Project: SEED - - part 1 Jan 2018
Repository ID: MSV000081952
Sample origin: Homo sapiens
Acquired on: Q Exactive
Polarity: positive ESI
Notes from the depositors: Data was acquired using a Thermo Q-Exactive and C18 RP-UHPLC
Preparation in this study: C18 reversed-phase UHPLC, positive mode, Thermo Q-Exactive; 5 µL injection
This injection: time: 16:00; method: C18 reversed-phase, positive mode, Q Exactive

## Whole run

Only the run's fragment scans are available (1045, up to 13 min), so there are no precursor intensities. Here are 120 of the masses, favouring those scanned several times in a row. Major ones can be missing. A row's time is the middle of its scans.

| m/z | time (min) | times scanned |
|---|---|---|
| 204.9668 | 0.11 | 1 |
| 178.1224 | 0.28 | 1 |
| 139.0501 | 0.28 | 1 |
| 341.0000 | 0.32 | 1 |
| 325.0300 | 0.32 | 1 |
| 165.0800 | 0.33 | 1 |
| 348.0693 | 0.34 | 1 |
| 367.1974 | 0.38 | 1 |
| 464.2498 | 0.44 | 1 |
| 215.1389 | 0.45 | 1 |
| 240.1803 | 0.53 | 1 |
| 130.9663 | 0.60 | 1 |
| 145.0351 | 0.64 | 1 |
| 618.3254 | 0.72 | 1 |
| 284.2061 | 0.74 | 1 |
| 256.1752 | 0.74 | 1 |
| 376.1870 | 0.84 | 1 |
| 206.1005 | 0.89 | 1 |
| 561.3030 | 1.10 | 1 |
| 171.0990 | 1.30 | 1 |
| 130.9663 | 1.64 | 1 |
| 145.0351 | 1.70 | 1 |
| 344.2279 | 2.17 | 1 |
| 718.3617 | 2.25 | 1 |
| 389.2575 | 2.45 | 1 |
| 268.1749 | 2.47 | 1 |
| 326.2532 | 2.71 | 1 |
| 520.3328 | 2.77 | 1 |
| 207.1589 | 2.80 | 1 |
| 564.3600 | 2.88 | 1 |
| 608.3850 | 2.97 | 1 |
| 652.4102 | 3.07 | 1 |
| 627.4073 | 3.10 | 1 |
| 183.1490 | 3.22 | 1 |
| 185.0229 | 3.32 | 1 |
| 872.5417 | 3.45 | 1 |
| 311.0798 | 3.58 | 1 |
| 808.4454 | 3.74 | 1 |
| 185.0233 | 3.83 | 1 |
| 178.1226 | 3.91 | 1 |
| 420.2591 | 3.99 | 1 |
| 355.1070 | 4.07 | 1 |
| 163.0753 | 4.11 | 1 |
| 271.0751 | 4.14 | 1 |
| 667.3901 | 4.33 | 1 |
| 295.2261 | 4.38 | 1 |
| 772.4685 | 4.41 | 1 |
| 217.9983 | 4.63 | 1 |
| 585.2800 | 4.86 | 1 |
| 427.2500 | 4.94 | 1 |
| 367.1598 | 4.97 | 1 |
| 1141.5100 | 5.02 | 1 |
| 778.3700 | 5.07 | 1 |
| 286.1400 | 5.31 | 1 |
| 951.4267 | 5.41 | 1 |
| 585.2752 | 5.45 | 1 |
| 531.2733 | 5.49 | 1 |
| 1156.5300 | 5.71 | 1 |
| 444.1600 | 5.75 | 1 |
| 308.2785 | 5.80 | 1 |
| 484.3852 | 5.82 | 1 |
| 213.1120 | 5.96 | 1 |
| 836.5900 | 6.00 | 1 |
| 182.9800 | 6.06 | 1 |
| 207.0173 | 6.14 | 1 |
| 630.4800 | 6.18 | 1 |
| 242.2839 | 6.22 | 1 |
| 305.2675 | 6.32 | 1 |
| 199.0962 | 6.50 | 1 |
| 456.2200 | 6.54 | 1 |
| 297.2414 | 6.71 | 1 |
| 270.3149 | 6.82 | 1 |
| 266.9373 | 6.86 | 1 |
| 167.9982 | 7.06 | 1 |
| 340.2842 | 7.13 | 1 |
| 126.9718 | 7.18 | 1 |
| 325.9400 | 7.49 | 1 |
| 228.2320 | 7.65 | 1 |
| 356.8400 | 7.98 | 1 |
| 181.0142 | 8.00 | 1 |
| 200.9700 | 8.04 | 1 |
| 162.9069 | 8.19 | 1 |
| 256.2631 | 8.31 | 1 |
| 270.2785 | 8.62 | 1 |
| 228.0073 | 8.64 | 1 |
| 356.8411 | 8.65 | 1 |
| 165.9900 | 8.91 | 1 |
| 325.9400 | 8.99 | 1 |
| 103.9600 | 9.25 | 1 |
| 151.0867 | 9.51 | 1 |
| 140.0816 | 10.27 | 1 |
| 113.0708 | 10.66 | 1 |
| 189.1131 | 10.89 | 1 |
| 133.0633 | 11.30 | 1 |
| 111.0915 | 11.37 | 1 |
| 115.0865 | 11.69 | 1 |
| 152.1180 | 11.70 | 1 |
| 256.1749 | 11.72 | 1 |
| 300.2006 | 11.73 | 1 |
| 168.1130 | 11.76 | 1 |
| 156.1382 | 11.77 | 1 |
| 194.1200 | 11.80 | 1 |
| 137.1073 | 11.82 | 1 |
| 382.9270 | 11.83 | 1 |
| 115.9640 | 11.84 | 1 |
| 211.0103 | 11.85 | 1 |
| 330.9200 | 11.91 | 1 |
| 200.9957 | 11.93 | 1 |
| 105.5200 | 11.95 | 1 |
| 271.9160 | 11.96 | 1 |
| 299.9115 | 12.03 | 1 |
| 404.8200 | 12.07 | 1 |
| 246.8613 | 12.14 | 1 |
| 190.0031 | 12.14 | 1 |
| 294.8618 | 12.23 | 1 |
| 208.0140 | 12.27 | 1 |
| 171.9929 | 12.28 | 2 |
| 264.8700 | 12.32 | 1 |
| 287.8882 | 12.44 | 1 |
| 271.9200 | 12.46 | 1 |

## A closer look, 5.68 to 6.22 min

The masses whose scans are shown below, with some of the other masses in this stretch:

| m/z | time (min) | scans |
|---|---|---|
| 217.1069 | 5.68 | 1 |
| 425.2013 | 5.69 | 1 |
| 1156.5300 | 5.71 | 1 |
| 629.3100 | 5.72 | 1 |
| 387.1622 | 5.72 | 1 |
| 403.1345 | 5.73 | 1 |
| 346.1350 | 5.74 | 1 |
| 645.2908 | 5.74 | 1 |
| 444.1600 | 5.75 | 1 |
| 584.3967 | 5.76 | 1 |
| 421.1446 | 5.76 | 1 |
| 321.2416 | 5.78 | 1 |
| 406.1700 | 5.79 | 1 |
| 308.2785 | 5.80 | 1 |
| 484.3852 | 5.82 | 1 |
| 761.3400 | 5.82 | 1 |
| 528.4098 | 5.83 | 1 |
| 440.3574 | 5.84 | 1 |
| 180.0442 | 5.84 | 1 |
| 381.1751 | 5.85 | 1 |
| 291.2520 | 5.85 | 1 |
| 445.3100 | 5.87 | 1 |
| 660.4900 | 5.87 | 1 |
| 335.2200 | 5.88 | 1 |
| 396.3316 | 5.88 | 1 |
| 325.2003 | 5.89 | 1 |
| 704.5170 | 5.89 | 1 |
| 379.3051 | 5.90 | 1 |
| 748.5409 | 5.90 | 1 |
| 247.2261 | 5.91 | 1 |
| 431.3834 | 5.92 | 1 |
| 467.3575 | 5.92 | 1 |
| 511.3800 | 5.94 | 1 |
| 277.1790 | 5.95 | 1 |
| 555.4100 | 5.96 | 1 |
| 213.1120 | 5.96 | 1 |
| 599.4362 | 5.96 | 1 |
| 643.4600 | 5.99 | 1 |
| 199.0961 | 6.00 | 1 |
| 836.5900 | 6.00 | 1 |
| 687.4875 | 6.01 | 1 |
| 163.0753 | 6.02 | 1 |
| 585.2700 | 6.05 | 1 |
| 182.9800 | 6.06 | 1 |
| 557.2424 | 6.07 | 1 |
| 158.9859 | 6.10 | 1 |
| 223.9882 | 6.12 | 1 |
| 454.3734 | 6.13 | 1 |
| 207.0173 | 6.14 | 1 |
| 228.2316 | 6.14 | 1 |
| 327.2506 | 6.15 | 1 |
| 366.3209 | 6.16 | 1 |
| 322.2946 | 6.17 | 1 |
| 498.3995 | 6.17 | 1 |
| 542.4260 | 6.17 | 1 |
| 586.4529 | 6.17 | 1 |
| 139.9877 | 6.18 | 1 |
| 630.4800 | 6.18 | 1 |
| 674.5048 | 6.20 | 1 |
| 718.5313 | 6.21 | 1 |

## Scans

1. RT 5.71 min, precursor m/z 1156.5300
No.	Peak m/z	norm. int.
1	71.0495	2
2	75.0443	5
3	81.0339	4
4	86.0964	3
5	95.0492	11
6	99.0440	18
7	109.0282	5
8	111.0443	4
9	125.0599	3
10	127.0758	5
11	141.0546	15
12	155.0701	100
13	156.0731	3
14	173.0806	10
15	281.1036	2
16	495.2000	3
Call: Small ions: 155.0701 C8H11O3+, 141.0546 C7H9O3+, 109.0282 C6H5O2+, 99.0440 C5H7O2+, 95.0492 C6H7O+, 75.0443 C3H7O2+. No confident formula. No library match.

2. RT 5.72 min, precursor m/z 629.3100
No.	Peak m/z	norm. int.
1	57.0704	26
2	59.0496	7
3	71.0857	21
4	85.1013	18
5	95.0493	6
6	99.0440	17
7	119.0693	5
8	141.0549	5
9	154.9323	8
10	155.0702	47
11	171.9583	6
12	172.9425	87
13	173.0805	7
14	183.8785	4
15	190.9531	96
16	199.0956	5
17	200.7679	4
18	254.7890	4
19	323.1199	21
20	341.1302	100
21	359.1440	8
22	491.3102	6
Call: Small ions: 155.0702 C8H11O3+, 141.0549 C7H9O3+, 99.0440 C5H7O2+, 95.0493 C6H7O+, 85.1013 C6H13+, 71.0857 C5H11+, 59.0496 C3H7O+, 57.0704 C4H9+. No confident formula. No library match.

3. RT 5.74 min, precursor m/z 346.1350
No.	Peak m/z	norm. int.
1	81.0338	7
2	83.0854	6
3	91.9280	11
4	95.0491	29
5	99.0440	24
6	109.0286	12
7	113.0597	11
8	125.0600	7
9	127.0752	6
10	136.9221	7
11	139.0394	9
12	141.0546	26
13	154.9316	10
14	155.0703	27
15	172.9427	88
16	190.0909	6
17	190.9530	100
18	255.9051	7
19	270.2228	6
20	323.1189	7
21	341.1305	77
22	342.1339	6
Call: Small ions: 141.0546 C7H9O3+, 139.0394 C7H7O3+, 127.0752 C7H11O2+, 125.0600 C7H9O2+, 113.0597 C6H9O2+, 109.0286 C6H5O2+, 99.0440 C5H7O2+, 95.0491 C6H7O+, 83.0854 C6H11+, 81.0338 C5H5O+. No confident formula. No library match.

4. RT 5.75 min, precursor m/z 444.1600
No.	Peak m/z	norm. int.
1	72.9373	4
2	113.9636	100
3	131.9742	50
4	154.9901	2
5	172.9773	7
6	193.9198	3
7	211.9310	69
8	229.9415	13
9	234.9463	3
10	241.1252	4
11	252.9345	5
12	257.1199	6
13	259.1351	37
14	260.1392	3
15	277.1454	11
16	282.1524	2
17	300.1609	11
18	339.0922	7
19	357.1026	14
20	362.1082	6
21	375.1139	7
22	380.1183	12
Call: Probably not a sample metabolite as such: iron adduct ion, FeC18H34N3O4S+.

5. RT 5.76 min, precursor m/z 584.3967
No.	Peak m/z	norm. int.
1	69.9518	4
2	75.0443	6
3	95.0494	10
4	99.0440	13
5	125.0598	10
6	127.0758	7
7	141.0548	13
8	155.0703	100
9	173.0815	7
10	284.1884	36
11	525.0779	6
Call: Small ions: 155.0703 C8H11O3+, 141.0548 C7H9O3+, 127.0758 C7H11O2+, 125.0598 C7H9O2+, 99.0440 C5H7O2+, 95.0494 C6H7O+, 75.0443 C3H7O2+. No confident formula. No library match.

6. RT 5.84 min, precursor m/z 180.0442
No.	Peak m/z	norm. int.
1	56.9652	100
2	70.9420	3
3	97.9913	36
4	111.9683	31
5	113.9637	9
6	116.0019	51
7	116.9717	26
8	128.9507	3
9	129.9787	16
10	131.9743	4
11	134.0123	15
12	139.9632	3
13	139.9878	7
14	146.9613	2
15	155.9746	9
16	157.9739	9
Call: Probably not a sample metabolite as such: calcium adduct ion, CaC6H10N3O+.

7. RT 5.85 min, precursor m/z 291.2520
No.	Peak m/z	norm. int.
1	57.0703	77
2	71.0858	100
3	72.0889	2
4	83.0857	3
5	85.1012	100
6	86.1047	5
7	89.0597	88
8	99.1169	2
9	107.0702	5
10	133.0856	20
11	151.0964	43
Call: [M+H]+ of C16H34O4; a weak lead is 2-[2-(2-decoxyethoxy)ethoxy]ethanol, CCCCCCCCCCOCCOCCOCCO or something close to it.
Peak formulas, by exact mass: 57.0703 = C4H9+; 71.0858 = C5H11+; 85.1012 = C6H13+; 107.0702 = C4H11O3+ loss of C12H24O; 151.0964 = C6H15O4+ loss of C10H20

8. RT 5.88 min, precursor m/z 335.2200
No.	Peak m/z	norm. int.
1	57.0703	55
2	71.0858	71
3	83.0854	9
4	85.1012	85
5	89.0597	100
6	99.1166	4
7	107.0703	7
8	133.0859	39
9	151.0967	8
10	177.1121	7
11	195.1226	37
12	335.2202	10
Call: Tentative composition C18H32NaO4+.
Peak formulas, by exact mass: 57.0703 = C4H9+; 71.0858 = C5H11+; 83.0854 = C6H11+; 85.1012 = C6H13+; 99.1166 = C7H15+; 107.0703 = C4H11O3+; 151.0967 = C6H15O4+ loss of C12H17Na; 335.2202 = C18H32NaO4+ (precursor)

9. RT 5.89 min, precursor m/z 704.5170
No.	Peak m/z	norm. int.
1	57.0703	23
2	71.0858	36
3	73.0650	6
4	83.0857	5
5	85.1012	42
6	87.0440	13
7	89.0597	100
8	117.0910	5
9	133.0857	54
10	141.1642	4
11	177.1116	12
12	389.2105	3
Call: [M+NH4]+ of C34H70O13; a weak lead is CCCCCCCCCCOCCOCCOCCOCCOCCOCCOCCOCCOCCOCCOCCOCCO or something close to it.
Peak formulas, by exact mass: 57.0703 = C4H9+; 71.0858 = C5H11+; 73.0650 = C4H9O+; 83.0857 = C6H11+; 85.1012 = C6H13+; 87.0440 = C4H7O2+; 89.0597 = C4H9O2+; 117.0910 = C6H13O2+; 133.0857 = C6H13O3+; 177.1116 = C8H17O4+

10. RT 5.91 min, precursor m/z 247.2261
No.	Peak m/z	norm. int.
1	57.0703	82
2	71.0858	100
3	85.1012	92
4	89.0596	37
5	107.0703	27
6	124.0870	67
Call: [M+H]+ of C14H30O3; a weak lead is 2-(2-decoxyethoxy)ethanol, CCCCCCCCCCOCCOCCO or something close to it. Likely class: Organooxygen compounds.
Peak formulas, by exact mass: 57.0703 = C4H9+ loss of C10H22O3; 71.0858 = C5H11+ loss of C9H20O3; 85.1012 = C6H13+ loss of C8H18O3; 107.0703 = C4H11O3+ loss of C10H20

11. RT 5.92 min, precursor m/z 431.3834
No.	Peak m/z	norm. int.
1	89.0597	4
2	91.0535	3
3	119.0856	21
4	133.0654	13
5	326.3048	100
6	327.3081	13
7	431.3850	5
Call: Tentative formulas, best first: C24H51N2O4+ 0.77. Assuming C24H51N2O4+: peaks explained: 326.3048 C20H40NO2+, 133.0654 C9H9O+, 119.0856 C9H11+. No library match.

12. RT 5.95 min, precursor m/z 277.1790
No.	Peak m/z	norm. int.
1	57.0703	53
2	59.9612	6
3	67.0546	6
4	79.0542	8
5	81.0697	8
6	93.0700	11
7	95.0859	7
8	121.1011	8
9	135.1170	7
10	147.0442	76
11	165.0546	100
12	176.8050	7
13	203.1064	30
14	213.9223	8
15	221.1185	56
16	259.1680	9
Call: Tentatively 3,5-Di-tert-butyl-4-hydroxycinnamic acid, (E)-, CC(C)(C)c1cc(C=CC(=O)O)cc(C(C)(C)C)c1O (C17H24O3, [M+H]+). Likely class: Cinnamic acids and derivatives.
Peak formulas, by exact mass: 57.0703 = C4H9+; 67.0546 = C5H7+; 79.0542 = C6H7+ loss of C11H18O3; 81.0697 = C6H9+ loss of C11H16O3; 93.0700 = C7H9+ loss of C10H16O3; 95.0859 = C7H11+ loss of C10H14O3; 121.1011 = C9H13+ loss of C8H12O3; 135.1170 = C10H15+ loss of C7H10O3; 147.0442 = C9H7O2+ loss of C8H18O; 165.0546 = C9H9O3+ loss of C8H16; 203.1064 = C13H15O2+ loss of C4H10O
Structure candidates for C17H24O3 [M+H]+, most likely first: 3,5-Di-tert-butyl-4-hydroxycinnamic acid, (E)-, CC(C)(C)c1cc(C=CC(=O)O)cc(C(C)(C)C)c1O 70%; 6,8-ditert-butyl-2-hydroxy-2,3-dihydrochromen-4-one, CC(C)(C)c1cc2c(c(C(C)(C)C)c1)OC(O)CC2=O 4%; not listed 26%

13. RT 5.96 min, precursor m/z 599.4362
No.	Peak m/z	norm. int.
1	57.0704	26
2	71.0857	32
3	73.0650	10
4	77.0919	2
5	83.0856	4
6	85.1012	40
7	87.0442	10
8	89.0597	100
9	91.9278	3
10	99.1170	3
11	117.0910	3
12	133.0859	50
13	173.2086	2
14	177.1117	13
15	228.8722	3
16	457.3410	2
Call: [M+H]+ of C30H62O11; a weak lead is CCCCCCCCCCOCCOCCOCCOCCOCCOCCOCCOCCOCCOCCO or something close to it.
Peak formulas, by exact mass: 57.0704 = C4H9+; 71.0857 = C5H11+; 73.0650 = C4H9O+; 83.0856 = C6H11+; 85.1012 = C6H13+; 87.0442 = C4H7O2+; 89.0597 = C4H9O2+; 133.0859 = C6H13O3+; 177.1117 = C8H17O4+

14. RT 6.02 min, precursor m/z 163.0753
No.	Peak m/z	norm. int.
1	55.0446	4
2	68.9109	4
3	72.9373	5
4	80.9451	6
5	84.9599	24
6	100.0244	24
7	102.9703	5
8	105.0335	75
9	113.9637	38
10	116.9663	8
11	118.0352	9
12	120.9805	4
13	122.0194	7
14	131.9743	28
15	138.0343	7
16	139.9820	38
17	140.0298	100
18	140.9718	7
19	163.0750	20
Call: Ion formula C10H11O2+; adduct and structure open. This scan alone may not settle the call. Much of the strong signal is not assigned to this ion.

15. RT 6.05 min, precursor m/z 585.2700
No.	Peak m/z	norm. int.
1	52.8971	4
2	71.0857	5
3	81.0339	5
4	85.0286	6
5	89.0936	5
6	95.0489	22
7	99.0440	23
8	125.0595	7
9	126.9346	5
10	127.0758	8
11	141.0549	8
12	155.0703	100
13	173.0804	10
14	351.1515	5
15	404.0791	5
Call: Small ions: 155.0703 C8H11O3+, 141.0549 C7H9O3+, 127.0758 C7H11O2+, 125.0595 C7H9O2+, 99.0440 C5H7O2+, 95.0489 C6H7O+, 85.0286 C4H5O2+, 81.0339 C5H5O+. Tentative formulas, best first: C32H41O10+ 0.43. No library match.

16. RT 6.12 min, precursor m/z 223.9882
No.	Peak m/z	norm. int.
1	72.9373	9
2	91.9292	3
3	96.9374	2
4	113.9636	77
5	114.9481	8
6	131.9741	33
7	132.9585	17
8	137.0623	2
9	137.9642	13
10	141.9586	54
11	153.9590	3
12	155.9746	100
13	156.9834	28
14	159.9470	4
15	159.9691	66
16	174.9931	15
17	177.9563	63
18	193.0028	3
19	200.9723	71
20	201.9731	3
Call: Reads as inorganic or metal-containing ion.

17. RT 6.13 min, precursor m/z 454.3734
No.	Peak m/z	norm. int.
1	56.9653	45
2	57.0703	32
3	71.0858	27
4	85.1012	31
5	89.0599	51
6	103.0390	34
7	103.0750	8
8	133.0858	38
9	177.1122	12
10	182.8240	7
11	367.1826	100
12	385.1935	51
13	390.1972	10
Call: Ion formula C23H52NO7+; adduct and structure open.
Peak formulas, by exact mass: 57.0703 = C4H9+; 71.0858 = C5H11+; 85.1012 = C6H13+; 89.0599 = C4H9O2+; 103.0390 = C4H7O3+; 103.0750 = C5H11O2+; 133.0858 = C6H13O3+; 177.1122 = C8H17O4+

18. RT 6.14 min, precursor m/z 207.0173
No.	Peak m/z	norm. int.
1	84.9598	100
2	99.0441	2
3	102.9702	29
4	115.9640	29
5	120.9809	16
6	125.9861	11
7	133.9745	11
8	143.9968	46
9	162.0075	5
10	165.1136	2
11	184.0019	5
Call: Reads as inorganic or metal-containing ion.

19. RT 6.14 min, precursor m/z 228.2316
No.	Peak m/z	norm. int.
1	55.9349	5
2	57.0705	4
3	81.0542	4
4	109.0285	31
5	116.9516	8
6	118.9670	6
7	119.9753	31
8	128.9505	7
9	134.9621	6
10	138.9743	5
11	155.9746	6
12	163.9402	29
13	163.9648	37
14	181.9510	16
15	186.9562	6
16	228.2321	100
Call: Reads as inorganic or metal-containing ion.

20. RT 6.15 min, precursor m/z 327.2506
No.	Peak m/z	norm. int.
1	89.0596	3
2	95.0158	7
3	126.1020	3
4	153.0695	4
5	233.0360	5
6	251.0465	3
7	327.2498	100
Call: Ion formula C17H36NaO4+; adduct and structure open. This ion alone may not settle the call.

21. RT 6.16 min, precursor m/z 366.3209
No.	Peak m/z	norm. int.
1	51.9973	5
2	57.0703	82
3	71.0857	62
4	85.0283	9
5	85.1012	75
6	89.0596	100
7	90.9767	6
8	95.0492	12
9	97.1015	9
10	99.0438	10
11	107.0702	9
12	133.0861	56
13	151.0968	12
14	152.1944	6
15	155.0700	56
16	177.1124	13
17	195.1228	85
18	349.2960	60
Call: [M+NH4]+ of C19H40O5; a weak lead is 2-[2-[2-(2-undecoxyethoxy)ethoxy]ethoxy]ethanol, CCCCCCCCCCCOCCOCCOCCOCCO or something close to it. Likely class: Organooxygen compounds.
Peak formulas, by exact mass: 57.0703 = C4H9+; 71.0857 = C5H11+; 85.0283 = C4H5O2+; 85.1012 = C6H13+; 95.0492 = C6H7O+; 97.1015 = C7H13+; 99.0438 = C5H7O2+; 107.0702 = C4H11O3+; 151.0968 = C6H15O4+; 195.1228 = C8H19O5+ loss of C11H25N; 349.2960 = C19H41O5+ loss of NH3
Structure candidates for C19H40O5 [M+NH4]+, most likely first: 2-[2-[2-(2-undecoxyethoxy)ethoxy]ethoxy]ethanol, CCCCCCCCCCCOCCOCCOCCOCCO 27%; 2-[2-[2-[2-(3-methyldecoxy)ethoxy]ethoxy]ethoxy]ethanol, CCCCCCCC(C)CCOCCOCCOCCOCCO 6%; 2-[2-[2-[2-(8-methyldecoxy)ethoxy]ethoxy]ethoxy]ethanol, CCC(C)CCCCCCCOCCOCCOCCOCCO 5%; not listed 62%

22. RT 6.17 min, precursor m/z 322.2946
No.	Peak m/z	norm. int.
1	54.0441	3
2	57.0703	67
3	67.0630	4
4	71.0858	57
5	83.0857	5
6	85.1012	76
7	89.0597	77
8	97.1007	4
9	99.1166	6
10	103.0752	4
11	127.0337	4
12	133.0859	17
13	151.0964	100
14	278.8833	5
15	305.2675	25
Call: Likely 2-[2-(2-undecoxyethoxy)ethoxy]ethanol, CCCCCCCCCCCOCCOCCOCCO or a close isomer (C17H36O4, [M+NH4]+). Likely class: Organooxygen compounds.
Peak formulas, by exact mass: 57.0703 = C4H9+; 71.0858 = C5H11+; 83.0857 = C6H11+; 85.1012 = C6H13+; 97.1007 = C7H13+; 99.1166 = C7H15+; 103.0752 = C5H11O2+; 151.0964 = C6H15O4+ loss of C11H25N; 305.2675 = C17H37O4+ loss of NH3

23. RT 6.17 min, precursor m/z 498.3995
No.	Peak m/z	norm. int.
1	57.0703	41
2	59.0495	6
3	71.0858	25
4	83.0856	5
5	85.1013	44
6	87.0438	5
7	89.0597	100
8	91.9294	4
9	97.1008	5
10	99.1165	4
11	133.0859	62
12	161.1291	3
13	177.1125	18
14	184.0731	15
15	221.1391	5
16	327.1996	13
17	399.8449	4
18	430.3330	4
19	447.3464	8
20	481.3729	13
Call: [M+NH4]+ of C25H52O8; a weak lead is CCCCCCCCCCCOCCOCCOCCOCCOCCOCCOCCO or something close to it.
Peak formulas, by exact mass: 57.0703 = C4H9+; 59.0495 = C3H7O+; 71.0858 = C5H11+; 83.0856 = C6H11+; 85.1013 = C6H13+; 87.0438 = C4H7O2+; 89.0597 = C4H9O2+; 97.1008 = C7H13+; 99.1165 = C7H15+; 133.0859 = C6H13O3+; 177.1125 = C8H17O4+; 221.1391 = C10H21O5+; 481.3729 = C25H53O8+ loss of NH3

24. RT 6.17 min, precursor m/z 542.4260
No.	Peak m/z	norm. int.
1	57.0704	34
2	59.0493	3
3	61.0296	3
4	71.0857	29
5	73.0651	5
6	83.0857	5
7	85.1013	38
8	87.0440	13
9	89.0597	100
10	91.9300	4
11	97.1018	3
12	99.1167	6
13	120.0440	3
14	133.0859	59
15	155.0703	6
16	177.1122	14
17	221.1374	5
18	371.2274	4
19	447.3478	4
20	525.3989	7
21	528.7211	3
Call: [M+NH4]+ of C27H56O9; a weak lead is CCCCCCCCCCCOCCOCCOCCOCCOCCOCCOCCOCCO or something close to it. Likely class: Organooxygen compounds.
Peak formulas, by exact mass: 57.0704 = C4H9+; 71.0857 = C5H11+; 73.0651 = C4H9O+; 83.0857 = C6H11+; 85.1013 = C6H13+; 87.0440 = C4H7O2+; 89.0597 = C4H9O2+; 99.1167 = C7H15+; 133.0859 = C6H13O3+; 155.0703 = C8H11O3+; 177.1122 = C8H17O4+; 221.1374 = C10H21O5+; 371.2274 = C16H35O9+ loss of C11H25N; 525.3989 = C27H57O9+ loss of NH3

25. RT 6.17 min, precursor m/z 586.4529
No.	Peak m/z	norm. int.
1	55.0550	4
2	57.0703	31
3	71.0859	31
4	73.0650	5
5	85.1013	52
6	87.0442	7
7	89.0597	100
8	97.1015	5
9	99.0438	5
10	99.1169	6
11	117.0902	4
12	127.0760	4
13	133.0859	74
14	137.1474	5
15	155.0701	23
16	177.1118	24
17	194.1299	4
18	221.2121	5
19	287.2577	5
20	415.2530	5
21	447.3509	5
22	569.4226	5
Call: [M+NH4]+ of C29H60O10; a weak lead is CCCCCCCCCCCOCCOCCOCCOCCOCCOCCOCCOCCOCCO or something close to it.
Peak formulas, by exact mass: 57.0703 = C4H9+; 71.0859 = C5H11+; 73.0650 = C4H9O+; 85.1013 = C6H13+; 87.0442 = C4H7O2+; 89.0597 = C4H9O2+; 97.1015 = C7H13+; 99.0438 = C5H7O2+; 99.1169 = C7H15+; 117.0902 = C6H13O2+; 127.0760 = C7H11O2+; 133.0859 = C6H13O3+; 155.0701 = C8H11O3+; 177.1118 = C8H17O4+; 287.2577 = C17H35O3+; 415.2530 = C18H39O10+ loss of C11H25N

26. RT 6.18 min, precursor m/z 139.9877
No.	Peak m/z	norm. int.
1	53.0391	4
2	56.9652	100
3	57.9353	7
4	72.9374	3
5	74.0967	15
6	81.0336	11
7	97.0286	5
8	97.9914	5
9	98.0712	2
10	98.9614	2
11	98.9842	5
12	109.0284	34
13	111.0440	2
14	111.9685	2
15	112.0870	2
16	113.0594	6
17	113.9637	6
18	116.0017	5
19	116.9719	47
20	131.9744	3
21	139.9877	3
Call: Reads as inorganic or metal-containing ion. This scan alone may not settle the call.

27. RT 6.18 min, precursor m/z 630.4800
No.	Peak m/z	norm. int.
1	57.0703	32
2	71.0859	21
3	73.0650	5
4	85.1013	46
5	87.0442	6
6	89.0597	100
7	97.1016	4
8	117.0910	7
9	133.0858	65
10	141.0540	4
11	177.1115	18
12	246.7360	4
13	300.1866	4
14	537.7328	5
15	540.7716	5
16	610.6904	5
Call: [M+NH4]+ of C31H64O11; a weak lead is CCCCCCCCCCCOCCOCCOCCOCCOCCOCCOCCOCCOCCOCCO or something close to it.
Peak formulas, by exact mass: 57.0703 = C4H9+; 71.0859 = C5H11+; 73.0650 = C4H9O+; 85.1013 = C6H13+; 87.0442 = C4H7O2+; 89.0597 = C4H9O2+; 97.1016 = C7H13+; 117.0910 = C6H13O2+; 133.0858 = C6H13O3+; 141.0540 = C7H9O3+; 177.1115 = C8H17O4+

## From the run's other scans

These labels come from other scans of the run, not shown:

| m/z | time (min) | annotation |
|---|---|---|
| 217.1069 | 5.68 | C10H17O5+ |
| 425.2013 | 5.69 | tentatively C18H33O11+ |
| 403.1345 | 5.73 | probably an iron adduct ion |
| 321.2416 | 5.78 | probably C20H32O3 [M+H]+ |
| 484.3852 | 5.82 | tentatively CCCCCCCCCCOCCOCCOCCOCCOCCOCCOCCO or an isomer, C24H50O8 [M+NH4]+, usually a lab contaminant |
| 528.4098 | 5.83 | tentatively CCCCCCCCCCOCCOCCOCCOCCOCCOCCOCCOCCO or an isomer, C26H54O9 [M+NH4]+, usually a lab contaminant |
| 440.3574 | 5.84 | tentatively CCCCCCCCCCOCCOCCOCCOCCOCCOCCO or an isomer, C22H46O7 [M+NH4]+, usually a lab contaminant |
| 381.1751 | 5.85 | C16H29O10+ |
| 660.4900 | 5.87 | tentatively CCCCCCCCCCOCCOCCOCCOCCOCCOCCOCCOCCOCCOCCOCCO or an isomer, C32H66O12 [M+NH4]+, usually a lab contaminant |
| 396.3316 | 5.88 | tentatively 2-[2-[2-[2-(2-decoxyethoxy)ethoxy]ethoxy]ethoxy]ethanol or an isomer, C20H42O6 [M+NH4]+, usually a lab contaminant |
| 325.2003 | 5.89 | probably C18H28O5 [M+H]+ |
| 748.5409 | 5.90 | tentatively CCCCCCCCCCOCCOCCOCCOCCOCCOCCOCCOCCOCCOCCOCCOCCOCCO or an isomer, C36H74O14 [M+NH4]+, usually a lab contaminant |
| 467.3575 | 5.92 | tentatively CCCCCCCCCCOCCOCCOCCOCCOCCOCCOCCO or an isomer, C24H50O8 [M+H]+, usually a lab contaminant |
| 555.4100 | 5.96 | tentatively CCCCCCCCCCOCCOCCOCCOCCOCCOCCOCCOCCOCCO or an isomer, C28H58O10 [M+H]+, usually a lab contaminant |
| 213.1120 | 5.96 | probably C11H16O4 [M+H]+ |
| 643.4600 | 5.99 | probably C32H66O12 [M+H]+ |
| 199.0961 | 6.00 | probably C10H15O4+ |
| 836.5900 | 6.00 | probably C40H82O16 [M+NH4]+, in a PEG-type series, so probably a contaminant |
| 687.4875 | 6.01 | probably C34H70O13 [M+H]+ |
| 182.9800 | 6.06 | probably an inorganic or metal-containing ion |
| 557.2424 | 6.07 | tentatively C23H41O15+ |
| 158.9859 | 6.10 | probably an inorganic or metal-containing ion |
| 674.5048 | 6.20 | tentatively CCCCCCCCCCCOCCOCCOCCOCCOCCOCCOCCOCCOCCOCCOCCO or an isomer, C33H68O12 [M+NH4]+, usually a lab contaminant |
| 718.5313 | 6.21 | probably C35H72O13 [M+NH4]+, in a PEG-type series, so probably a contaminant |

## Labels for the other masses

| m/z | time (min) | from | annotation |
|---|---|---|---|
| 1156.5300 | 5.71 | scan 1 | not assigned |
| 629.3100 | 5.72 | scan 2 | not assigned |
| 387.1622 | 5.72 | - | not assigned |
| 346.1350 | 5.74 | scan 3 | not assigned |
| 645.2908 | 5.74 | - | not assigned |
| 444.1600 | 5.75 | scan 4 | probably an iron adduct ion |
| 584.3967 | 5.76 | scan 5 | not assigned |
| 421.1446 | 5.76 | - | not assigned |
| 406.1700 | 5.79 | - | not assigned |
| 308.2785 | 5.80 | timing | probably [M+NH4]+ of the molecule that gives 291.2520 (tentatively 2-[2-(2-decoxyethoxy)ethoxy]ethanol or an isomer), usually a lab contaminant |
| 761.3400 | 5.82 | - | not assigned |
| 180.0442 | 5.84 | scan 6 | probably a calcium adduct ion |
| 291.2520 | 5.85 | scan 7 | tentatively 2-[2-(2-decoxyethoxy)ethoxy]ethanol or an isomer, C16H34O4 [M+H]+, usually a lab contaminant |
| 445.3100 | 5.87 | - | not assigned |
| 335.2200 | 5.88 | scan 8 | tentatively C18H32NaO4+ |
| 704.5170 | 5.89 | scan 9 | tentatively CCCCCCCCCCOCCOCCOCCOCCOCCOCCOCCOCCOCCOCCOCCOCCO or an isomer, C34H70O13 [M+NH4]+, usually a lab contaminant |
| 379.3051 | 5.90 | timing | probably [M+H]+ of the molecule that gives 396.3316 (C20H42O6), usually a lab contaminant |
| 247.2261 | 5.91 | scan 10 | tentatively 2-(2-decoxyethoxy)ethanol or an isomer, C14H30O3 [M+H]+, usually a lab contaminant |
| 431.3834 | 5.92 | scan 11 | not assigned |
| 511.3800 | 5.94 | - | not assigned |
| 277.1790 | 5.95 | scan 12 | tentatively 3,5-Di-tert-butyl-4-hydroxycinnamic acid, (E)-, C17H24O3 [M+H]+, usually a lab contaminant |
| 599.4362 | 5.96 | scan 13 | tentatively CCCCCCCCCCOCCOCCOCCOCCOCCOCCOCCOCCOCCOCCO or an isomer, C30H62O11 [M+H]+, usually a lab contaminant |
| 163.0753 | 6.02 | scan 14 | probably C10H11O2+ (the spectrum may be mixed) |
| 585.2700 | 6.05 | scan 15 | not assigned |
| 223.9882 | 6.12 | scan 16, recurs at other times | probably an inorganic or metal-containing ion (perhaps background, or a peak's tail) |
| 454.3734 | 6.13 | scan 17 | C23H52NO7+, in a PEG-type series, so probably a contaminant |
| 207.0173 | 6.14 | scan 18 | probably an inorganic or metal-containing ion |
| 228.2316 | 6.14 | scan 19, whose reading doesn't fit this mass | not assigned |
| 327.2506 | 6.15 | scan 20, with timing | probably [M+Na]+ of the molecule that gives 322.2946 (likely 2-[2-(2-undecoxyethoxy)ethoxy]ethanol or an isomer), usually a lab contaminant |
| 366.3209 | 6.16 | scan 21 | tentatively 2-[2-[2-(2-undecoxyethoxy)ethoxy]ethoxy]ethanol or an isomer, C19H40O5 [M+NH4]+, usually a lab contaminant |
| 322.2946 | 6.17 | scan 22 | likely 2-[2-(2-undecoxyethoxy)ethoxy]ethanol or an isomer, C17H36O4 [M+NH4]+, usually a lab contaminant |
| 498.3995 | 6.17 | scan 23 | tentatively CCCCCCCCCCCOCCOCCOCCOCCOCCOCCOCCO or an isomer, C25H52O8 [M+NH4]+, usually a lab contaminant |
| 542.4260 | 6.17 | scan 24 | tentatively CCCCCCCCCCCOCCOCCOCCOCCOCCOCCOCCOCCO or an isomer, C27H56O9 [M+NH4]+, usually a lab contaminant |
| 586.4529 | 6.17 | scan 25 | tentatively CCCCCCCCCCCOCCOCCOCCOCCOCCOCCOCCOCCOCCO or an isomer, C29H60O10 [M+NH4]+, usually a lab contaminant |
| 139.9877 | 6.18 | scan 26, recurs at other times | probably an inorganic or metal-containing ion (perhaps background, or a peak's tail) |
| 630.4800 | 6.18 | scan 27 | tentatively CCCCCCCCCCCOCCOCCOCCOCCOCCOCCOCCOCCOCCOCCO or an isomer, C31H64O11 [M+NH4]+, usually a lab contaminant |

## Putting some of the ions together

- At 5.85 min, 2 masses probably come from one molecule, tentatively 2-[2-(2-decoxyethoxy)ethoxy]ethanol or an isomer (C16H34O4), usually a lab contaminant: 291.2520 [M+H]+ and 308.2785 [M+NH4]+.
- At 5.88 min, 2 masses probably come from one molecule, tentatively 2-[2-[2-[2-(2-decoxyethoxy)ethoxy]ethoxy]ethoxy]ethanol or an isomer (C20H42O6), usually a lab contaminant: 396.3316 [M+NH4]+ and 379.3051 [M+H]+.
- At 6.17 min, 2 masses probably come from one molecule, likely 2-[2-(2-undecoxyethoxy)ethoxy]ethanol or an isomer (C17H36O4), usually a lab contaminant: 322.2946 [M+NH4]+ and 327.2506 [M+Na]+.